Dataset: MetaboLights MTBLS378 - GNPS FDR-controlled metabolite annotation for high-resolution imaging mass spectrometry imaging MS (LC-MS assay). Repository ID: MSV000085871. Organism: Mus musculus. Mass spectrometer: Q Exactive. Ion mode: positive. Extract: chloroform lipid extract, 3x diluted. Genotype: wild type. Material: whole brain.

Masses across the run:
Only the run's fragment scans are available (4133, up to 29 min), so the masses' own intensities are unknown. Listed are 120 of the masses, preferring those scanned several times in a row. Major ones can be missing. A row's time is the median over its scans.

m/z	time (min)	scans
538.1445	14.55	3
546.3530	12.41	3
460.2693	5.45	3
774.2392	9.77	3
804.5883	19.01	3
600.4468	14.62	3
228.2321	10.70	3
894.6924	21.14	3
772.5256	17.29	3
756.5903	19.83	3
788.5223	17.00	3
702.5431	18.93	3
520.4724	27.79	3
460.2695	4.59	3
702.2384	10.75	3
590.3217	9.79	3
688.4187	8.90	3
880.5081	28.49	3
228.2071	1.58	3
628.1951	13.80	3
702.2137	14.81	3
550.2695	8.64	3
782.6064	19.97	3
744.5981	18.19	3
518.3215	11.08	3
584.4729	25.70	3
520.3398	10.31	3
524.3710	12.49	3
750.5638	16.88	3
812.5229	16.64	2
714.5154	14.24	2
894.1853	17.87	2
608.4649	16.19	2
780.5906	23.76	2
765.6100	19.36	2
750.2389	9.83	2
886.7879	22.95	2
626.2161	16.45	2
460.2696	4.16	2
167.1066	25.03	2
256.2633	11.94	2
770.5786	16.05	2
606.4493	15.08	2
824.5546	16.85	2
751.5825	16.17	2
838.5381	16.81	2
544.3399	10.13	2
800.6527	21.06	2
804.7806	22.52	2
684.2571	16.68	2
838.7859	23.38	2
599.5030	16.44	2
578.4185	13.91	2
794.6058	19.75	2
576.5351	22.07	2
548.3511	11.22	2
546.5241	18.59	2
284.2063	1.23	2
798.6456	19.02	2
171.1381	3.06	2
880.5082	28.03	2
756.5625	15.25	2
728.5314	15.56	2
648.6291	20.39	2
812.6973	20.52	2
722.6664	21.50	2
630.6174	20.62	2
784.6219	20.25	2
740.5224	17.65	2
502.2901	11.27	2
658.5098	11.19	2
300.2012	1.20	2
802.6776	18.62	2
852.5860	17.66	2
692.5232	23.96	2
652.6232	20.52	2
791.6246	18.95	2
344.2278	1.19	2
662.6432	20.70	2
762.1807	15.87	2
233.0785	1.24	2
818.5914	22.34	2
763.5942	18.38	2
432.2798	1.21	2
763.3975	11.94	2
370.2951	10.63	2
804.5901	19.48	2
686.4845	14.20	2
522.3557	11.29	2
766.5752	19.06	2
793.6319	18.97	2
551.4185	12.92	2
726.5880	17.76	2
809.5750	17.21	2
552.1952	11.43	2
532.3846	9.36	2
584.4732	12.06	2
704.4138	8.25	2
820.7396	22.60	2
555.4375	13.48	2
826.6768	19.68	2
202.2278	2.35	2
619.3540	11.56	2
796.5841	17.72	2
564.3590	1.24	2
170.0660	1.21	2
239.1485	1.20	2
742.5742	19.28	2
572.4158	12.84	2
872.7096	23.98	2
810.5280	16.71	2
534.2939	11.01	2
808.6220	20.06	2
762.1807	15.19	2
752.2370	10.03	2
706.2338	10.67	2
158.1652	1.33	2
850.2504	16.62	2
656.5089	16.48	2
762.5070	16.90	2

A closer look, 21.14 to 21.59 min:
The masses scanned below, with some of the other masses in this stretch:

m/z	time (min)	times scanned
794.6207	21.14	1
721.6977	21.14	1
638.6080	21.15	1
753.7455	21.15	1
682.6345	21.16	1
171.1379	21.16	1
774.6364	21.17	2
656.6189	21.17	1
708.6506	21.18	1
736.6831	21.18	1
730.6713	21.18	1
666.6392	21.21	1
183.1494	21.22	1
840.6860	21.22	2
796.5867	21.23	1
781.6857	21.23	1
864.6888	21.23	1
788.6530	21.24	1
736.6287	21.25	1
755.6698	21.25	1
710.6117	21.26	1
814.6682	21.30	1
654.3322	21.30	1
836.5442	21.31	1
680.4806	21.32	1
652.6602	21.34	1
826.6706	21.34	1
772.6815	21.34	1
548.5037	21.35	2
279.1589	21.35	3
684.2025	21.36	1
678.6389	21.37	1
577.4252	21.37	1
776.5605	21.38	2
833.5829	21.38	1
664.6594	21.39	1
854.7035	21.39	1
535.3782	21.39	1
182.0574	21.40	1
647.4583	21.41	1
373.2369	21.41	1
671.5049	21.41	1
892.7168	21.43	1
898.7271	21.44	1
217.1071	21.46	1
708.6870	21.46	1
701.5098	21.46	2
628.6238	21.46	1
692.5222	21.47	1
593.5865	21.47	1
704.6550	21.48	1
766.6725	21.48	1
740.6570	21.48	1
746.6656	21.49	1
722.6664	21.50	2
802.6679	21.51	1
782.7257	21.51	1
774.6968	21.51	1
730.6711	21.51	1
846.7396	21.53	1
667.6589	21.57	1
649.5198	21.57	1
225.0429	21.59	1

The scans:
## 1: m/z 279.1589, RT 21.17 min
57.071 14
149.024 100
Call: Ion C16H23O4+, likely [M+H]+ of C16H22O4; structure open. Confidence 0.95. Likely class: Benzene and substituted derivatives.
Peak assignments: 149.024 C8H5O3+ | 57.071 C4H9+

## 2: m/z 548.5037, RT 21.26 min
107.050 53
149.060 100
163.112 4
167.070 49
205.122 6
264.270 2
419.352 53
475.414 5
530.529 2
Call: Likely Irganox 1076, CCCCCCCCCCCCCCCCCCOC(=O)CCc1cc(C(C)(C)C)c(O)c(C(C)(C)C)c1 or a close isomer (C35H62O3, [M+NH4]+). Confidence 0.73. Likely class: Fatty Acyls.
Peak assignments: 475.414 C31H55O3+ (C4H11N lost) | 419.352 C27H47O3+ | 205.122 C13H17O2+ | 167.070 C9H11O3+ | 163.112 C11H15O+ | 149.060 C9H9O2+ | 107.050 C7H7O+

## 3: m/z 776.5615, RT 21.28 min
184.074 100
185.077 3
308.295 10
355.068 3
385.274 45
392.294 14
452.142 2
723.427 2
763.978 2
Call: The ion is C45H79NO7P+. Confidence 1.00. Likely class: Glycerophospholipids.
Peak assignments: 385.274 C25H37O3+ | 308.295 C20H38NO+

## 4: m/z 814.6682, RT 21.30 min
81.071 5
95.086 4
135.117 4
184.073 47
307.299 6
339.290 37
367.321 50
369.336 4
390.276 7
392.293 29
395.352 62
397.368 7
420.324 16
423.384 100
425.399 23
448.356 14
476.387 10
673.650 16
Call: The ion is C47H93NO7P+. Confidence 0.97. Likely class: Glycerophospholipids.
Peak assignments: 673.650 C45H85O3+ | 476.387 C26H55NO4P+ | 448.356 C24H51NO4P+ | 425.399 C27H53O3+ | 423.384 C27H51O3+ | 420.324 C22H47NO4P+ | 397.368 C25H49O3+ | 395.352 C25H47O3+ | 392.293 C20H43NO4P+ | 390.276 C20H41NO4P+ | 369.336 C23H45O3+ | 367.321 C23H43O3+ | 339.290 C21H39O3+ | 307.299 C21H39O+ | 135.117 C10H15+ | 95.086 C7H11+ | 81.071 C6H9+

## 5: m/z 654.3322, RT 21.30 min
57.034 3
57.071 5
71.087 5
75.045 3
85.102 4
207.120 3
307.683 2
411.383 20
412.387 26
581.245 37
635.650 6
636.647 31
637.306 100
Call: [M+NH4]+ of C33H50O8P2; best candidate, uncertain: CC(C)(C)c1ccc(OP2(=O)OCC3(CO2)COP(=O)(Oc2ccc(C(C)(C)C)cc2C(C)(C)C)OC3)c(C(C)(C)C)c1. This scan alone may not settle the call. Confidence 0.58.
Candidates for C33H50O8P2 [M+NH4]+, with the chance of each: CC(C)(C)c1ccc(OP2(=O)OCC3(CO2)COP(=O)(Oc2ccc(C(C)(C)C)cc2C(C)(C)C)OC3)c(C(C)(C)C)c1: 58% | something else: 42%
Peak assignments: 637.306 C33H51O8P2+ (NH3 lost) | 581.245 C29H43O8P2+ (C4H11N lost) | 71.087 C5H11+ | 57.071 C4H9+

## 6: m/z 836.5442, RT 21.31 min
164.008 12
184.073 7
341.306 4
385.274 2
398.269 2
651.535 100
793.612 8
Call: phosphatidylserine; PS 40:6; C46H78NO10P; [M+H]+.
Peak assignments: 341.306 C21H41O3+

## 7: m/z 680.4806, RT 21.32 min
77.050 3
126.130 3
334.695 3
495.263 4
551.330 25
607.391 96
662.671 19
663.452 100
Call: Likely Tris(2,4-di-tert-butylphenyl)phosphate, CC(C)(C)c1ccc(OP(=O)(Oc2ccc(C(C)(C)C)cc2C(C)(C)C)Oc2ccc(C(C)(C)C)cc2C(C)(C)C)c(C(C)(C)C)c1 or a close isomer (C42H63O4P, [M+NH4]+). Confidence 0.76. Likely class: Organic phosphoric acids and derivatives.
Candidates for C42H63O4P [M+NH4]+, with the chance of each: Tris(2,4-di-tert-butylphenyl)phosphate, CC(C)(C)c1ccc(OP(=O)(Oc2ccc(C(C)(C)C)cc2C(C)(C)C)Oc2ccc(C(C)(C)C)cc2C(C)(C)C)c(C(C)(C)C)c1: 36% | tris(3,5-ditert-butylphenyl) phosphate, CC(C)(C)c1cc(OP(=O)(Oc2cc(C(C)(C)C)cc(C(C)(C)C)c2)Oc2cc(C(C)(C)C)cc(C(C)(C)C)c2)cc(C(C)(C)C)c1: 4% | something else: 60%
Peak assignments: 663.452 C42H64O4P+ (NH3 lost) | 607.391 C38H56O4P+ (C4H11N lost) | 551.330 C34H48O4P+

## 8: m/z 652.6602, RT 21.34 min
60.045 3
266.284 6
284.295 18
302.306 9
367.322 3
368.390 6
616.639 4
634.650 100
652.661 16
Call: Ion C42H86NO3+, likely [M+H]+ of C42H85NO3; structure open. Confidence 0.98. Likely class: Sphingolipids.
Peak assignments: 652.661 C42H86NO3+ (precursor) | 634.650 C42H84NO2+ (H2O lost) | 368.390 C24H50NO+ | 302.306 C18H40NO2+ | 284.295 C18H38NO+ | 266.284 C18H36N+

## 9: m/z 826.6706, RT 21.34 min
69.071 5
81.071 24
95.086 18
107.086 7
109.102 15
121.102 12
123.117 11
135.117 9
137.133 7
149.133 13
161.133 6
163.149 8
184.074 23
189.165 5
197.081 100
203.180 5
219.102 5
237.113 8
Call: Fragments with one fitting formula: 149.133 C11H17+, 137.133 C10H17+, 135.117 C10H15+, 123.117 C9H15+, 121.102 C9H13+, 109.102 C8H13+, 95.086 C7H11+. No confident formula. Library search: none.

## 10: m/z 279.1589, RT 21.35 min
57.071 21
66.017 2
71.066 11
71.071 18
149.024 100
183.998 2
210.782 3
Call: Ion C16H23O4+, likely [M+H]+ of C16H22O4; structure open. Confidence 0.95. Likely class: Benzene and substituted derivatives.
Peak assignments: 149.024 C8H5O3+ | 57.071 C4H9+

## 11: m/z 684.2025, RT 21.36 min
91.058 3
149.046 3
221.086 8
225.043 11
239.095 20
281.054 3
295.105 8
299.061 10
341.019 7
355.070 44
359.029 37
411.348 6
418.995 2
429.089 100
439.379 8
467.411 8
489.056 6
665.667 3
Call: Reads as siloxane background ion. Confidence 0.95.

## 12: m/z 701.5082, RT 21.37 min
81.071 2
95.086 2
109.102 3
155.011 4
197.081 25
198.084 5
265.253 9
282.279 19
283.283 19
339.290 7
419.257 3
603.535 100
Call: Ion C39H74O8P+, likely [M+H]+ of C39H73O8P; structure open. This scan alone may not settle the call. Confidence 0.76.
Peak assignments: 603.535 C39H71O4+ (H3PO4 lost) | 339.290 C21H39O3+ | 265.253 C18H33O+ | 197.081 C10H13O4+ | 155.011 C3H8O5P+

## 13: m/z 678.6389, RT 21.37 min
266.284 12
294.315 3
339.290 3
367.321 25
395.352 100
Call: Tentative composition C43H84NO4+.
Peak assignments: 395.352 C25H47O3+ | 367.321 C23H43O3+ | 266.284 C18H36N+

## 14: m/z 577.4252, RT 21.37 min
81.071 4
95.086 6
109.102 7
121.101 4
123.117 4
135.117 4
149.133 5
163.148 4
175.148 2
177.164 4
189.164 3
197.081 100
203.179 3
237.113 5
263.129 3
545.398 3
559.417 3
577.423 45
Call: The ion is C38H57O4+. Confidence 0.96. Likely class: Prenol lipids.
Peak assignments: 577.423 C38H57O4+ (precursor) | 237.113 C13H17O4+ | 197.081 C10H13O4+ | 163.148 C12H19+ | 149.133 C11H17+ | 135.117 C10H15+ | 123.117 C9H15+ | 109.102 C8H13+ | 95.086 C7H11+

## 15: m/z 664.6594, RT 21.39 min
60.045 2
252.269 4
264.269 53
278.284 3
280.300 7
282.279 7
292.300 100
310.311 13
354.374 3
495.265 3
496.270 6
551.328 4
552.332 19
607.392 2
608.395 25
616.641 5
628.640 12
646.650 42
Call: Lipid: Cer 43:1;O2 (C43H85NO3, [M+H]+).
Peak assignments: 646.650 C43H84NO2+ (H2O lost) | 628.640 C43H82NO+ (2 H2O lost) | 616.641 C42H82NO+ (CH4O2 lost) | 310.311 C20H40NO+ | 292.300 C20H38N+ | 282.279 C18H36NO+ | 280.300 C19H38N+ | 264.269 C18H34N+

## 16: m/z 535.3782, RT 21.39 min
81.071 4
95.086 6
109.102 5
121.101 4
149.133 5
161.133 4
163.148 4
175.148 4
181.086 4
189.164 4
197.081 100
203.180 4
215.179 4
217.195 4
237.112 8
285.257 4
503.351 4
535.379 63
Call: Tentative composition C35H51O4+. Confidence 0.69.
Peak assignments: 535.379 C35H51O4+ (precursor) | 503.351 C34H47O3+ (CH4O lost) | 237.112 C13H17O4+ | 217.195 C16H25+ | 203.180 C15H23+ | 197.081 C10H13O4+ | 175.148 C13H19+ | 163.148 C12H19+ | 149.133 C11H17+ | 109.102 C8H13+ | 95.086 C7H11+ | 81.071 C6H9+

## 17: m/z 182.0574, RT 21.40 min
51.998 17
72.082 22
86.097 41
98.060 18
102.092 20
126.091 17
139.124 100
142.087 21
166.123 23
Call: The ion is C5H13NO4P+. This scan alone may not settle the call. Much of the strong signal is not assigned to this ion.

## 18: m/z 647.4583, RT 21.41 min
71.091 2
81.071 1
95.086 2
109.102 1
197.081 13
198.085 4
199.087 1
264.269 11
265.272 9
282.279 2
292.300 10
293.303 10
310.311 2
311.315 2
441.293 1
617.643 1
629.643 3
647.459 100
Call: The ion is C42H64O3P+. This scan alone may not settle the call.

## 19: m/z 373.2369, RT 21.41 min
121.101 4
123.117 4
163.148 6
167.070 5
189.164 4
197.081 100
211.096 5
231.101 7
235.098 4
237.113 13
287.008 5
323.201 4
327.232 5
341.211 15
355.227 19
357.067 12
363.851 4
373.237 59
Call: The ion is C23H33O4+. Confidence 0.98.
Peak assignments: 373.237 C23H33O4+ (precursor) | 355.227 C23H31O3+ (H2O lost) | 341.211 C22H29O3+ (CH4O lost) | 327.232 C22H31O2+ (CH2O2 lost) | 323.201 C22H27O2+ | 237.113 C13H17O4+ | 235.098 C13H15O4+ | 231.101 C14H15O3+ | 197.081 C10H13O4+ | 189.164 C14H21+ | 167.070 C9H11O3+ | 163.148 C12H19+ | 123.117 C9H15+

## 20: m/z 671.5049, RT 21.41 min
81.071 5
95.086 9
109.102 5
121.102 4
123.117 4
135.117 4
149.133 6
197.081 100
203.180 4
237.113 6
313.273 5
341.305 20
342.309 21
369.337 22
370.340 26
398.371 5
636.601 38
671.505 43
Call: Fragments with one fitting formula: 149.133 C11H17+, 109.102 C8H13+, 95.086 C7H11+. No confident formula. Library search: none.

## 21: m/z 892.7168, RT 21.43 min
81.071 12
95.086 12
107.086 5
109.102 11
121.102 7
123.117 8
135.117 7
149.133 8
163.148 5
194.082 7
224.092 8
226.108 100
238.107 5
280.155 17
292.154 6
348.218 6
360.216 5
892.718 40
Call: Fragments with one fitting formula: 149.133 C11H17+, 135.117 C10H15+, 123.117 C9H15+, 121.102 C9H13+, 109.102 C8H13+, 107.086 C8H11+, 95.086 C7H11+, 81.071 C6H9+. No confident formula. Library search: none.

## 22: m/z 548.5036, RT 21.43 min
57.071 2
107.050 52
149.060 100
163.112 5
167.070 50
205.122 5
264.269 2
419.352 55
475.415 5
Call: Likely Irganox 1076, CCCCCCCCCCCCCCCCCCOC(=O)CCc1cc(C(C)(C)C)c(O)c(C(C)(C)C)c1 or a close isomer (C35H62O3, [M+NH4]+). Confidence 0.73. Likely class: Fatty Acyls.
Peak assignments: 475.415 C31H55O3+ (C4H11N lost) | 419.352 C27H47O3+ | 205.122 C13H17O2+ | 167.070 C9H11O3+ | 163.112 C11H15O+ | 149.060 C9H9O2+ | 107.050 C7H7O+

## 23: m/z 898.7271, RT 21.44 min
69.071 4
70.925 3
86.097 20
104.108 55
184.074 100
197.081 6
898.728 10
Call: phosphatidylcholine; PC 44:2; C52H100NO8P; [M+H]+.
Peak assignments: 898.728 C52H101NO8P+ (precursor) | 197.081 C10H13O4+ | 104.108 C5H14NO+ | 86.097 C5H12N+

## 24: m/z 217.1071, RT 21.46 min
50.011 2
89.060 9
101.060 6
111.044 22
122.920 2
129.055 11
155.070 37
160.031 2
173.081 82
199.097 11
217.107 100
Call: [M+H]+ of C10H16O5; best candidate, uncertain: Lactone G (AA-DEG), O=C1CCCCC(=O)OCCOCCO1. This scan alone may not settle the call. Confidence 0.58.
Candidates for C10H16O5 [M+H]+, with the chance of each: Lactone G (AA-DEG), O=C1CCCCC(=O)OCCOCCO1: 58% | something else: 42%
Peak assignments: 217.107 C10H17O5+ (precursor) | 199.097 C10H15O4+ (H2O lost) | 173.081 C8H13O4+ (C2H4O lost) | 155.070 C8H11O3+ (C2H6O2 lost) | 129.055 C6H9O3+ (C4H8O2 lost) | 111.044 C6H7O2+ | 101.060 C5H9O2+ | 89.060 C4H9O2+

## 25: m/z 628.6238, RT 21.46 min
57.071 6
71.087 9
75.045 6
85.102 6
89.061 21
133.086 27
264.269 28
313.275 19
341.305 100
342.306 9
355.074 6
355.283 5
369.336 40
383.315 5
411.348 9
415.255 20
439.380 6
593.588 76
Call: The ion is C39H82NO4+. Confidence 1.00. Likely class: Glycerolipids.
Peak assignments: 593.588 C39H77O3+ (H2O + NH3 lost) | 341.305 C21H41O3+ | 313.275 C19H37O3+ | 264.269 C18H34N+ | 85.102 C6H13+ | 75.045 C3H7O2+

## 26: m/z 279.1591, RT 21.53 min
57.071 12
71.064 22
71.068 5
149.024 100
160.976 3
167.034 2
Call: Ion C16H23O4+, likely [M+H]+ of C16H22O4; structure open. Confidence 0.90. Likely class: Benzene and substituted derivatives. This scan alone may not settle the call.
Peak assignments: 149.024 C8H5O3+ | 57.071 C4H9+

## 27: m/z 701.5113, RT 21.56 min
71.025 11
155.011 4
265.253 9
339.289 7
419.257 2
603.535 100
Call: Ion C39H74O8P+, likely [M+H]+ of C39H73O8P; structure open. Confidence 0.99. Likely class: Glycerophospholipids.
Peak assignments: 603.535 C39H71O4+ (H3PO4 lost) | 339.289 C21H39O3+ | 265.253 C18H33O+

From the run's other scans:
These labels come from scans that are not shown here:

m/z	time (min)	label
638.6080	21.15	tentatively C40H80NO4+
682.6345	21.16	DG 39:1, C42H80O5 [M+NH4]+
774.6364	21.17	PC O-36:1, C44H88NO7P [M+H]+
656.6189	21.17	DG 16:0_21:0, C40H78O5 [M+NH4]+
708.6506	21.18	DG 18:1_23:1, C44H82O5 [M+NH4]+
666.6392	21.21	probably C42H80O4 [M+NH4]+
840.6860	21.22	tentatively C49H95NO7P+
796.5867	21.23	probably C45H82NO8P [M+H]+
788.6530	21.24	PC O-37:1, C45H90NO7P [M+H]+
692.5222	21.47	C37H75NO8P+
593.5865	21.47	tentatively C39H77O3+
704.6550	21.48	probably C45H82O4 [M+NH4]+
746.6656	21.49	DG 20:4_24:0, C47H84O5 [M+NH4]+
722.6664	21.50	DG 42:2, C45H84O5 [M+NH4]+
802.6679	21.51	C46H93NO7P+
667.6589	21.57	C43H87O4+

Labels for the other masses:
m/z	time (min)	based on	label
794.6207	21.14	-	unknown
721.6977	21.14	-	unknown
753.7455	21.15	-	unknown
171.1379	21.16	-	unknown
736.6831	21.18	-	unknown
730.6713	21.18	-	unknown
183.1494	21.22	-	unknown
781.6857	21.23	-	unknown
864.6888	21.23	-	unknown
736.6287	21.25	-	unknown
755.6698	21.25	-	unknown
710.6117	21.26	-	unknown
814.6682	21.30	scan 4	C47H93NO7P+
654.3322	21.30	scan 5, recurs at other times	tentatively CC(C)(C)c1ccc(OP2(=O)OCC3(CO2)COP(=O)(Oc2ccc(C(C)(C)C)cc2C(C)(C)C)OC3)c(C(C)(C)C)c1, C33H50O8P2 [M+NH4]+, usually a lab contaminant (perhaps background, or a peak's tail)
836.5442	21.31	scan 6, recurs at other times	PS 40:6, C46H78NO10P [M+H]+ (perhaps background, or a peak's tail)
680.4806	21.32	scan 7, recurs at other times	likely Tris(2,4-di-tert-butylphenyl)phosphate or an isomer, C42H63O4P [M+NH4]+, usually a lab contaminant (perhaps background, or a peak's tail)
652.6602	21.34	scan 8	probably C42H85NO3 [M+H]+
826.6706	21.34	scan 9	unknown
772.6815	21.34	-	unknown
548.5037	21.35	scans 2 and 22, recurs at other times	likely Irganox 1076 or an isomer, C35H62O3 [M+NH4]+, usually a lab contaminant (perhaps background, or a peak's tail)
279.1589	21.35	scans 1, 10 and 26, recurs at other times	probably C16H22O4 [M+H]+ (perhaps background, or a peak's tail)
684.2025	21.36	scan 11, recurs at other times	probably a siloxane background ion (perhaps background, or a peak's tail)
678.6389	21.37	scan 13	tentatively C43H84NO4+
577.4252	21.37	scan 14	C38H57O4+
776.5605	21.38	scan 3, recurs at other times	C45H79NO7P+ (perhaps background, or a peak's tail)
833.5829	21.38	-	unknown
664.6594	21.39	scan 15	Cer 43:1;O2, C43H85NO3 [M+H]+
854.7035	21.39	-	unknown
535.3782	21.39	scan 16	tentatively C35H51O4+
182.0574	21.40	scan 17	probably C5H13NO4P+ (the spectrum may be mixed)
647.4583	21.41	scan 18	probably C42H64O3P+
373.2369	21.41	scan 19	C23H33O4+
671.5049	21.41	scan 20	unknown
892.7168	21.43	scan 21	unknown
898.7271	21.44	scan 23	PC 44:2, C52H100NO8P [M+H]+
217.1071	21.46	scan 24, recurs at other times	tentatively Lactone G (AA-DEG), C10H16O5 [M+H]+, usually a lab contaminant (perhaps background, or a peak's tail)
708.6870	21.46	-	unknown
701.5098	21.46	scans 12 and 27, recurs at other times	probably C39H73O8P [M+H]+ (perhaps background, or a peak's tail)
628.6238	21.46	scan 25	C39H82NO4+
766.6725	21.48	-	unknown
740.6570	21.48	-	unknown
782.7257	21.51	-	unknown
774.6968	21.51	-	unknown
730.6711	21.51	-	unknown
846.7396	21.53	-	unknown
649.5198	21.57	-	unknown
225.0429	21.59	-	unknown